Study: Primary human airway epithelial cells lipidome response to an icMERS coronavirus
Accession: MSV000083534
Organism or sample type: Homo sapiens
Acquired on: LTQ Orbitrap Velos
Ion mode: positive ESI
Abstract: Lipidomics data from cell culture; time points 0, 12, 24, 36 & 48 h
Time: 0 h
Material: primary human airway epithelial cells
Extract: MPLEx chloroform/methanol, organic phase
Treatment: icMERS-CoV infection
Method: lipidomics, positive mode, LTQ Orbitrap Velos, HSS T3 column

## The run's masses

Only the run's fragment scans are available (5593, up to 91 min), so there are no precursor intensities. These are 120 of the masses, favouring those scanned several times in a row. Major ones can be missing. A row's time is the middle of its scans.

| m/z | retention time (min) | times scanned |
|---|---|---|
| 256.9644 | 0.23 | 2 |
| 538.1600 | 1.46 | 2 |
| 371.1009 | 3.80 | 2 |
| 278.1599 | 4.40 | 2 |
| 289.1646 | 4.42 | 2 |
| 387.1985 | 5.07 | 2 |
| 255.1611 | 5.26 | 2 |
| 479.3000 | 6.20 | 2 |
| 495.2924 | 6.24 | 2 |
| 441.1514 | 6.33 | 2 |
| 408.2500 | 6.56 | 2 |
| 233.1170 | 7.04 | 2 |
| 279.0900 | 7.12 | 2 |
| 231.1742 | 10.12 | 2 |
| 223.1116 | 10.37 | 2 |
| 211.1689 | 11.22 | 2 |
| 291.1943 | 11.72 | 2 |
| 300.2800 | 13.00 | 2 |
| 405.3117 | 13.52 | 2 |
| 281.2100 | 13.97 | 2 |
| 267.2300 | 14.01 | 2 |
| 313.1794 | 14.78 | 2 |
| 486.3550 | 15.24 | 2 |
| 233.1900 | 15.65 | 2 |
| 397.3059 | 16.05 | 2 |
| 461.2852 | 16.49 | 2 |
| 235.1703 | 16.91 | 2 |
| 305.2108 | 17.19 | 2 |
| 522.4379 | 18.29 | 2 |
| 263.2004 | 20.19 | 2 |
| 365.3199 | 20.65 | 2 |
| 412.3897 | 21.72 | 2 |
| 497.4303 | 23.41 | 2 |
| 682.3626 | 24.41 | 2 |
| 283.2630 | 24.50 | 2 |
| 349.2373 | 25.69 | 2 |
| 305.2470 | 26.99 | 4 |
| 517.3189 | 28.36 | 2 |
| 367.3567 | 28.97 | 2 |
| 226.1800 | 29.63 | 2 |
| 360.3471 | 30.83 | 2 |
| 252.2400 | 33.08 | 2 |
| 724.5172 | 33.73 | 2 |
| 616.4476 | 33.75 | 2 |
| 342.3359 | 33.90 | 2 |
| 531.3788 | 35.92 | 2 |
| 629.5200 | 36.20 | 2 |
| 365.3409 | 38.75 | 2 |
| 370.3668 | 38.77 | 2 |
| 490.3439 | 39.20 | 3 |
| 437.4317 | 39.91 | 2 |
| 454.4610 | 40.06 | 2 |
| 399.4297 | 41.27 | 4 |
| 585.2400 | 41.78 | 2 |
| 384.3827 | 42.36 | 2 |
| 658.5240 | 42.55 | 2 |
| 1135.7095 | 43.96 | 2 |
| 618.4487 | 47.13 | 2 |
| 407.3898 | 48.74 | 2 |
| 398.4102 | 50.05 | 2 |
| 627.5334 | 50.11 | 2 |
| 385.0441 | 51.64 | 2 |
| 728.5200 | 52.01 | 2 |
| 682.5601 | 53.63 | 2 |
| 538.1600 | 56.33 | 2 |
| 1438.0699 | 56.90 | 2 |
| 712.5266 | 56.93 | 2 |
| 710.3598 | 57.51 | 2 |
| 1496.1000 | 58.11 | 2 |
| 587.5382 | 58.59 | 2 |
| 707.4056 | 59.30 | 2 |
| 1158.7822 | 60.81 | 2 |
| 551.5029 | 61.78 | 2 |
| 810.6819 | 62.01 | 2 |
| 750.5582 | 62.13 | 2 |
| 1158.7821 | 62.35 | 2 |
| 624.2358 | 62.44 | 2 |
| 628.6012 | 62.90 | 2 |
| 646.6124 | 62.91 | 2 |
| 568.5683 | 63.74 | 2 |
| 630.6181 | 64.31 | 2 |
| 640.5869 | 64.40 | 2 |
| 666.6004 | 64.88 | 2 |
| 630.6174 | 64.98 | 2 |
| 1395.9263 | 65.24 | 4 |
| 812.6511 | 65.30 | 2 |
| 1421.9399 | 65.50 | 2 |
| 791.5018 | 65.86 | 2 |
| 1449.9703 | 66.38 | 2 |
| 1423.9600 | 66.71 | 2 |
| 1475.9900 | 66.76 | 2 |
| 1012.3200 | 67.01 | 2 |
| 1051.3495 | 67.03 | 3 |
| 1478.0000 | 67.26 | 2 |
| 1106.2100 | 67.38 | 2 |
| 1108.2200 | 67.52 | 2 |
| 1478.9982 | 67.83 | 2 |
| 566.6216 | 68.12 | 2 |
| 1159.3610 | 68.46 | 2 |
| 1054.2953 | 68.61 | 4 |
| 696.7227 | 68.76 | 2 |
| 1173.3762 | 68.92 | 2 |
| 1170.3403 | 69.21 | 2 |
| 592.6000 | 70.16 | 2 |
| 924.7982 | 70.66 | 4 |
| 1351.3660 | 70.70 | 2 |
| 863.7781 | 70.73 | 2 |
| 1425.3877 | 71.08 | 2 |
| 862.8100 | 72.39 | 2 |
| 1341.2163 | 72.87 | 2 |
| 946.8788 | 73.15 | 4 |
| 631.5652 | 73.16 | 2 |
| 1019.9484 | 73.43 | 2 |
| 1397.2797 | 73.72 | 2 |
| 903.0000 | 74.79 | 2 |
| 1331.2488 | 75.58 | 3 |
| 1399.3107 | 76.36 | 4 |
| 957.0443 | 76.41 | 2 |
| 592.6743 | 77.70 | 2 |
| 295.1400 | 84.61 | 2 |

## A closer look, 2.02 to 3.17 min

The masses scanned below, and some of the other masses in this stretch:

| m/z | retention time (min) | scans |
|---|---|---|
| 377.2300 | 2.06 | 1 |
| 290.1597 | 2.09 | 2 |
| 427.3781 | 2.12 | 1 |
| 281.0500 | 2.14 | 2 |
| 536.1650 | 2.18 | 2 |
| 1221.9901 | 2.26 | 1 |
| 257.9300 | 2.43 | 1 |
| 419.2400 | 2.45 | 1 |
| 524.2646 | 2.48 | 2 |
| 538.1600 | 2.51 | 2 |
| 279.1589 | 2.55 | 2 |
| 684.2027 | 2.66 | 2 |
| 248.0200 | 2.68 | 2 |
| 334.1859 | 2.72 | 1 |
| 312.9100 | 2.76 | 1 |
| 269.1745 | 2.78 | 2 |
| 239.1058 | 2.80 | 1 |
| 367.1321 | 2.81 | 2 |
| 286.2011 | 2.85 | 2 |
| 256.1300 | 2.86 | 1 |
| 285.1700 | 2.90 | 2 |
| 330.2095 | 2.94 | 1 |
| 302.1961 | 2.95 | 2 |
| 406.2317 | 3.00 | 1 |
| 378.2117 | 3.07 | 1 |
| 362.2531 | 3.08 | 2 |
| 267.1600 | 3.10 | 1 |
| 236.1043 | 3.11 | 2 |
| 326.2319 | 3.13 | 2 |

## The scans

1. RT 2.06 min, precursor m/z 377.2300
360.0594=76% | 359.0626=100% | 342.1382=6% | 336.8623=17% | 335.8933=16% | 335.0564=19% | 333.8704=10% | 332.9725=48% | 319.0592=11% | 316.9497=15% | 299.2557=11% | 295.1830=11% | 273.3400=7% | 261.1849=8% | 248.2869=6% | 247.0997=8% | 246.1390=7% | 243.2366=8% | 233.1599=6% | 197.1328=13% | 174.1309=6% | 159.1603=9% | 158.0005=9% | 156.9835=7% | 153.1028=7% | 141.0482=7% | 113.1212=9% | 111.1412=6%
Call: Small ions: 159.1603 C7H19N4+, 153.1028 C8H13N2O+. No formula scored well. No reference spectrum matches.

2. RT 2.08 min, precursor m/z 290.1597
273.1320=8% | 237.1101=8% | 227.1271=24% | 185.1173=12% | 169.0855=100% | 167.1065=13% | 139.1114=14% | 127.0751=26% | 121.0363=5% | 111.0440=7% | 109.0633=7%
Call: The ion is C13H24NO6+. Estimated probability 0.99.
Peak formulas, by exact mass: 273.1320: C13H21O6+ | 227.1271: C12H19O4+ | 185.1173: C10H17O3+ | 169.0855: C9H13O3+ | 167.1065: C10H15O2+ | 139.1114: C9H15O+ | 127.0751: C7H11O2+ | 111.0440: C6H7O2+

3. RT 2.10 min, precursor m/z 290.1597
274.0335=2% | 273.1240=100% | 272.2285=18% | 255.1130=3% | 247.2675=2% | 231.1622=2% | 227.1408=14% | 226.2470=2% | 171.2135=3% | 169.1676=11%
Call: The ion is C13H24NO6+. A better scan would help confirm this. Much of the strong signal is not assigned to this ion.

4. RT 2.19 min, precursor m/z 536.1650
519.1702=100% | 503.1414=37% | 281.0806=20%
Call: Reads as siloxane background ion. A better scan would help confirm this. Estimated probability 0.93.

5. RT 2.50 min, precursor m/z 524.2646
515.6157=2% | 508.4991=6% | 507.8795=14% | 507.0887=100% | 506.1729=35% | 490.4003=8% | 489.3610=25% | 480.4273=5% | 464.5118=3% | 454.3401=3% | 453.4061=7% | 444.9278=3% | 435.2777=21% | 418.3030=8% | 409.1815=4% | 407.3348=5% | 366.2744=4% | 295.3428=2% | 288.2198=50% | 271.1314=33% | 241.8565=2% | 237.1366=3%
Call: The ion is C23H38N7O5S+. A better scan would help confirm this.

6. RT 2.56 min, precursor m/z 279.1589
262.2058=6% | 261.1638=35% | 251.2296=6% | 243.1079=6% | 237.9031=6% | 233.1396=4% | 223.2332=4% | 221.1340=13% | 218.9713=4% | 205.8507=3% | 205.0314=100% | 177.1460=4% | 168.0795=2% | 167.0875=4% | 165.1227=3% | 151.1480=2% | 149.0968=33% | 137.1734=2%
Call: The ion is C16H23O4+. A better scan would help confirm this. Much of the strong signal is not assigned to this ion.

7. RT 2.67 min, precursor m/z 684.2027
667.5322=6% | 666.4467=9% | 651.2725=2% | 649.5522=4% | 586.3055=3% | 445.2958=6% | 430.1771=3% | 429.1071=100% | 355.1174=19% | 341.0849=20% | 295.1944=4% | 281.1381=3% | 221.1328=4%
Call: Reads as siloxane background ion. A better scan would help confirm this. Estimated probability 0.93.

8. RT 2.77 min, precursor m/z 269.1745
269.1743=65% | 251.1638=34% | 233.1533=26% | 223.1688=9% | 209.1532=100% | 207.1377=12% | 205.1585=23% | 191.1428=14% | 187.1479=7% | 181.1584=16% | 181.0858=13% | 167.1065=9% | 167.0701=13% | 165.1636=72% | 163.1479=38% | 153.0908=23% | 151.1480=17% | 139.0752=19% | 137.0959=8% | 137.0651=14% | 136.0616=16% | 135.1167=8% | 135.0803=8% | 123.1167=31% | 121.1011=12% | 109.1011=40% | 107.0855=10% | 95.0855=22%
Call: The ion is C15H25O4+. Estimated probability 0.99.
Peak formulas, by exact mass: 269.1743: C15H25O4+ (precursor) | 251.1638: C15H23O3+ | 233.1533: C15H21O2+ | 223.1688: C14H23O2+ | 209.1532: C13H21O2+ | 207.1377: C13H19O2+ | 205.1585: C14H21O+ | 191.1428: C13H19O+ | 187.1479: C14H19+ | 181.1584: C12H21O+ | 181.0858: C10H13O3+ | 167.1065: C10H15O2+ | 167.0701: C9H11O3+ | 165.1636: C12H21+ | 163.1479: C12H19+ | 153.0908: C9H13O2+ | 151.1480: C11H19+ | 139.0752: C8H11O2+ | 137.0959: C9H13O+ | 135.1167: C10H15+ | 135.0803: C9H11O+ | 123.1167: C9H15+ | 121.1011: C9H13+ | 109.1011: C8H13+ | 107.0855: C8H11+ | 95.0855: C7H11+

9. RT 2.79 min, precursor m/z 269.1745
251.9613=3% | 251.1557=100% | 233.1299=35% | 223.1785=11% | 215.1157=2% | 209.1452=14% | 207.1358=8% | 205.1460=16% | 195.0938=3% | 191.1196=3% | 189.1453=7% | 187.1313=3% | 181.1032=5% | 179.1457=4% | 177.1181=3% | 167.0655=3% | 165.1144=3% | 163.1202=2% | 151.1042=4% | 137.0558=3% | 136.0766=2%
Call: The ion is C15H25O4+. A better scan would help confirm this. Much of the strong signal is not assigned to this ion.

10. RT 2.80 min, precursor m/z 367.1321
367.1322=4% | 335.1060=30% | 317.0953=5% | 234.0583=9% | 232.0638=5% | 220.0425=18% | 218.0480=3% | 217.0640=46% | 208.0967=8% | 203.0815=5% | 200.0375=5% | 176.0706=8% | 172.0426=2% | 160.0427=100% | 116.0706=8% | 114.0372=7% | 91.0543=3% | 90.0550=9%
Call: Ion C17H23N2O5S+, likely [M+H]+ of C17H22N2O5S; structure open. Estimated probability 0.98.
Peak formulas, by exact mass: 367.1322: C17H23N2O5S+ (precursor) | 335.1060: C16H19N2O4S+ | 317.0953: C16H17N2O3S+ | 234.0583: C12H12NO2S+ | 232.0638: C9H14NO4S+ | 220.0425: C11H10NO2S+ | 208.0967: C11H14NO3+ | 203.0815: C11H11N2O2+ | 200.0375: C8H10NO3S+ | 176.0706: C10H10NO2+ | 160.0427: C6H10NO2S+ | 116.0706: C5H10NO2+ | 114.0372: C5H8NS+ | 90.0550: C3H8NO2+
Structure candidates for C17H22N2O5S [M+H]+, most likely first: 0.56 COC(=O)C(NC(=O)Cc1ccccc1)C1NC(C(=O)O)C(C)(C)S1 | 0.44 other

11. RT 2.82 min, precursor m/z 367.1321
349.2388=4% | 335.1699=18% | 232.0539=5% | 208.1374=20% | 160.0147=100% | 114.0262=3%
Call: [M+H]+ of C17H22N2O5S; best candidate, uncertain: COC(=O)C(NC(=O)Cc1ccccc1)C1NC(C(=O)O)C(C)(C)S1. A better scan would help confirm this. Estimated probability 0.67.
Structure candidates for C17H22N2O5S [M+H]+, most likely first: 0.67 COC(=O)C(NC(=O)Cc1ccccc1)C1NC(C(=O)O)C(C)(C)S1 | 0.33 other

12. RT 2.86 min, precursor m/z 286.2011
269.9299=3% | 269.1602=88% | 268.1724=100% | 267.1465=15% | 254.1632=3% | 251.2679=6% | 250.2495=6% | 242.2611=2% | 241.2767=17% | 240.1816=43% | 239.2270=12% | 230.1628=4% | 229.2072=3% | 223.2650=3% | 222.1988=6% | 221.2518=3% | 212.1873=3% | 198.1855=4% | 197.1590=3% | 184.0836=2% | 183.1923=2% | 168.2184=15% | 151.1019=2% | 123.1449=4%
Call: Ion formula probably C15H28NO4+. A better scan would help confirm this. Much of the strong signal is not assigned to this ion.

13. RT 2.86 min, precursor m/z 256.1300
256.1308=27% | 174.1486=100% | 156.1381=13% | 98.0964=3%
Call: Small ions: 174.1486 C9H20NO2+, 156.1381 C9H18NO+. No formula scored well. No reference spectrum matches.

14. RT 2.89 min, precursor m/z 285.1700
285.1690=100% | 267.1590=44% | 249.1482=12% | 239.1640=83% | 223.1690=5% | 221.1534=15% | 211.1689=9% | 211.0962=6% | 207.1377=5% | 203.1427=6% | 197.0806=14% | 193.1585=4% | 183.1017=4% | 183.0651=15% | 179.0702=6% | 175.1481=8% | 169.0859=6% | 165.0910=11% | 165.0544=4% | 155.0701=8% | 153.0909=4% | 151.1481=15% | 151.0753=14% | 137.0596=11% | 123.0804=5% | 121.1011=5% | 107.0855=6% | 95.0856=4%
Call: Ion C15H25O5+, likely [M+H]+ of C15H24O5; structure open. Estimated probability 0.87.
Peak formulas, by exact mass: 285.1690: C15H25O5+ (precursor) | 267.1590: C15H23O4+ | 249.1482: C15H21O3+ | 239.1640: C14H23O3+ | 223.1690: C14H23O2+ | 221.1534: C14H21O2+ | 211.1689: C13H23O2+ | 211.0962: C11H15O4+ | 207.1377: C13H19O2+ | 203.1427: C14H19O+ | 197.0806: C10H13O4+ | 193.1585: C13H21O+ | 183.1017: C10H15O3+ | 183.0651: C9H11O4+ | 175.1481: C13H19+ | 169.0859: C9H13O3+ | 165.0910: C10H13O2+ | 155.0701: C8H11O3+ | 153.0909: C9H13O2+ | 151.1481: C11H19+ | 151.0753: C9H11O2+ | 137.0596: C8H9O2+ | 123.0804: C8H11O+ | 121.1011: C9H13+ | 107.0855: C8H11+ | 95.0856: C7H11+

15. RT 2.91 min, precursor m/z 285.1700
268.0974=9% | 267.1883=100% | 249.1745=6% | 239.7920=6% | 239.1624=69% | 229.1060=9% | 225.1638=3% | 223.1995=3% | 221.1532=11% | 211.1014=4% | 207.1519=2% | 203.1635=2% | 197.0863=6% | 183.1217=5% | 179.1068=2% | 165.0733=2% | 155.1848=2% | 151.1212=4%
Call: The ion is C15H25O5+. A better scan would help confirm this. Much of the strong signal is not assigned to this ion.

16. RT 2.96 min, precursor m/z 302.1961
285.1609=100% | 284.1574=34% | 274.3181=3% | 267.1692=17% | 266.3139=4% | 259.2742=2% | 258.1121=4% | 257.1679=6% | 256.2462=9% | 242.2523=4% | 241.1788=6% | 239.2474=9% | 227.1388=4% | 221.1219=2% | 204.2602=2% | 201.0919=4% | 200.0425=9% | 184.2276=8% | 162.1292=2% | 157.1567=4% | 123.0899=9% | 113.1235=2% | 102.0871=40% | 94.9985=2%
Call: The ion is C15H28NO5+. A better scan would help confirm this. Much of the strong signal is not assigned to this ion.

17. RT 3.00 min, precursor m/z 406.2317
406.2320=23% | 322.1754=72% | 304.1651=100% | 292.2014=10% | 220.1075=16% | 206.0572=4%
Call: Candidate ion formulas, none certain: C17H38NNaO6P+ 0.25; C21H32N3O5+ 0.10. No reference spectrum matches.

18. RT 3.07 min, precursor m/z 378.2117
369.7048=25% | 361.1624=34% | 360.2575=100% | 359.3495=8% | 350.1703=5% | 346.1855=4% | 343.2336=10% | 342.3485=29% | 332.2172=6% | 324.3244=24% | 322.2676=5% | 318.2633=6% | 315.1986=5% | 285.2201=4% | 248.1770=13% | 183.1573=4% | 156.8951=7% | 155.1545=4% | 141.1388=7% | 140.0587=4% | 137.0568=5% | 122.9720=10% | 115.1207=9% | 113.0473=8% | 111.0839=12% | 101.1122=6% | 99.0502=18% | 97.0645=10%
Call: Small ions: 141.1388 C8H17N2+, 97.0645 C6H9O+. No formula scored well. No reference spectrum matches.

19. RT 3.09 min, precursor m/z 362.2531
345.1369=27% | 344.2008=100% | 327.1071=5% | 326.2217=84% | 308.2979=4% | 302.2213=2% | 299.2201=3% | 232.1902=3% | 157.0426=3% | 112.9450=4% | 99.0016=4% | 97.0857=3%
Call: Ion formula probably C18H36NO6+. A better scan would help confirm this. Much of the strong signal is not assigned to this ion.

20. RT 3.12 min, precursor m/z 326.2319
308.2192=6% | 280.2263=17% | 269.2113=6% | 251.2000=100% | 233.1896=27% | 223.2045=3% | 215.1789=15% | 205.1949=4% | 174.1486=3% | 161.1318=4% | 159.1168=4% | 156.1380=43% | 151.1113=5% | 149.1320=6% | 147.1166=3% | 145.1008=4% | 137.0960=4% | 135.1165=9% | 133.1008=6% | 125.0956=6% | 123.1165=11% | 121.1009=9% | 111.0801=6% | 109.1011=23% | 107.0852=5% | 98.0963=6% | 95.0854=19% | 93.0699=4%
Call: The ion is C18H32NO4+. Estimated probability 1.00.
Peak formulas, by exact mass: 280.2263: C17H30NO2+ | 269.2113: C16H29O3+ | 251.2000: C16H27O2+ | 233.1896: C16H25O+ | 215.1789: C16H23+ | 205.1949: C15H25+ | 156.1380: C9H18NO+ | 151.1113: C10H15O+ | 149.1320: C11H17+ | 135.1165: C10H15+ | 133.1008: C10H13+ | 125.0956: C8H13O+ | 123.1165: C9H15+ | 121.1009: C9H13+ | 111.0801: C7H11O+ | 109.1011: C8H13+ | 107.0852: C8H11+ | 98.0963: C6H12N+ | 95.0854: C7H11+

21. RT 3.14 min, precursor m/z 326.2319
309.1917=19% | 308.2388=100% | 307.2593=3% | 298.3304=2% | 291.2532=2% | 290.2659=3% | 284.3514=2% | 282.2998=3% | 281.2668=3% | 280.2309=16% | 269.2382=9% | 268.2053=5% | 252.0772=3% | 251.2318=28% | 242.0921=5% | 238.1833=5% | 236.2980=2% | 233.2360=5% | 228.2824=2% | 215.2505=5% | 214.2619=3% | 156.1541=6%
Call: Ion formula probably C18H32NO4+. Much of the strong signal is not assigned to this ion.

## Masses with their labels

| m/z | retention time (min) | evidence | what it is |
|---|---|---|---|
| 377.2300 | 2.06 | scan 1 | not assigned |
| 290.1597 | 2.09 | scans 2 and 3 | C13H24NO6+ |
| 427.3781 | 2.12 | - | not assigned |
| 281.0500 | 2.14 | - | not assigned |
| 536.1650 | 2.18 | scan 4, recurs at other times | probably a siloxane background ion (perhaps background, or a peak's tail) |
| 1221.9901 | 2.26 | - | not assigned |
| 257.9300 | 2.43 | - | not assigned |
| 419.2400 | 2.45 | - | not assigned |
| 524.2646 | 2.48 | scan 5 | probably C23H38N7O5S+ |
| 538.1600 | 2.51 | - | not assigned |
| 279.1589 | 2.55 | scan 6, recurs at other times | probably C16H23O4+ (the spectrum may be mixed) (perhaps background, or a peak's tail) |
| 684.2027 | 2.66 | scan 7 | probably a siloxane background ion |
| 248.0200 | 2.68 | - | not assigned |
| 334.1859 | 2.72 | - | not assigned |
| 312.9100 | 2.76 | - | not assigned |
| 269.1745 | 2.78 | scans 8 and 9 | C15H25O4+ |
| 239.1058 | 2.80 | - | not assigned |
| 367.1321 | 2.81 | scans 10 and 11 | tentatively COC(=O)C(NC(=O)Cc1ccccc1)C1NC(C(=O)O)C(C)(C)S1, C17H22N2O5S [M+H]+ |
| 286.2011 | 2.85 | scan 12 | tentatively C15H28NO4+ (the spectrum may be mixed) |
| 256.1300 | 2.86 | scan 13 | not assigned |
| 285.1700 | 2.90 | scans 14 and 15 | probably C15H24O5 [M+H]+ |
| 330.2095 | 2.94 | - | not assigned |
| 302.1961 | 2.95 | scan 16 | probably C15H28NO5+ (the spectrum may be mixed) |
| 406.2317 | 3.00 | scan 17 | not assigned |
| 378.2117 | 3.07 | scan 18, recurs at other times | not assigned (perhaps background, or a peak's tail) |
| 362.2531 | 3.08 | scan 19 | tentatively C18H36NO6+ (the spectrum may be mixed) |
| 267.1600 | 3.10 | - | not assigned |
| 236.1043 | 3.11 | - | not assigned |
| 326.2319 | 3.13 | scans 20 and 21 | C18H32NO4+ |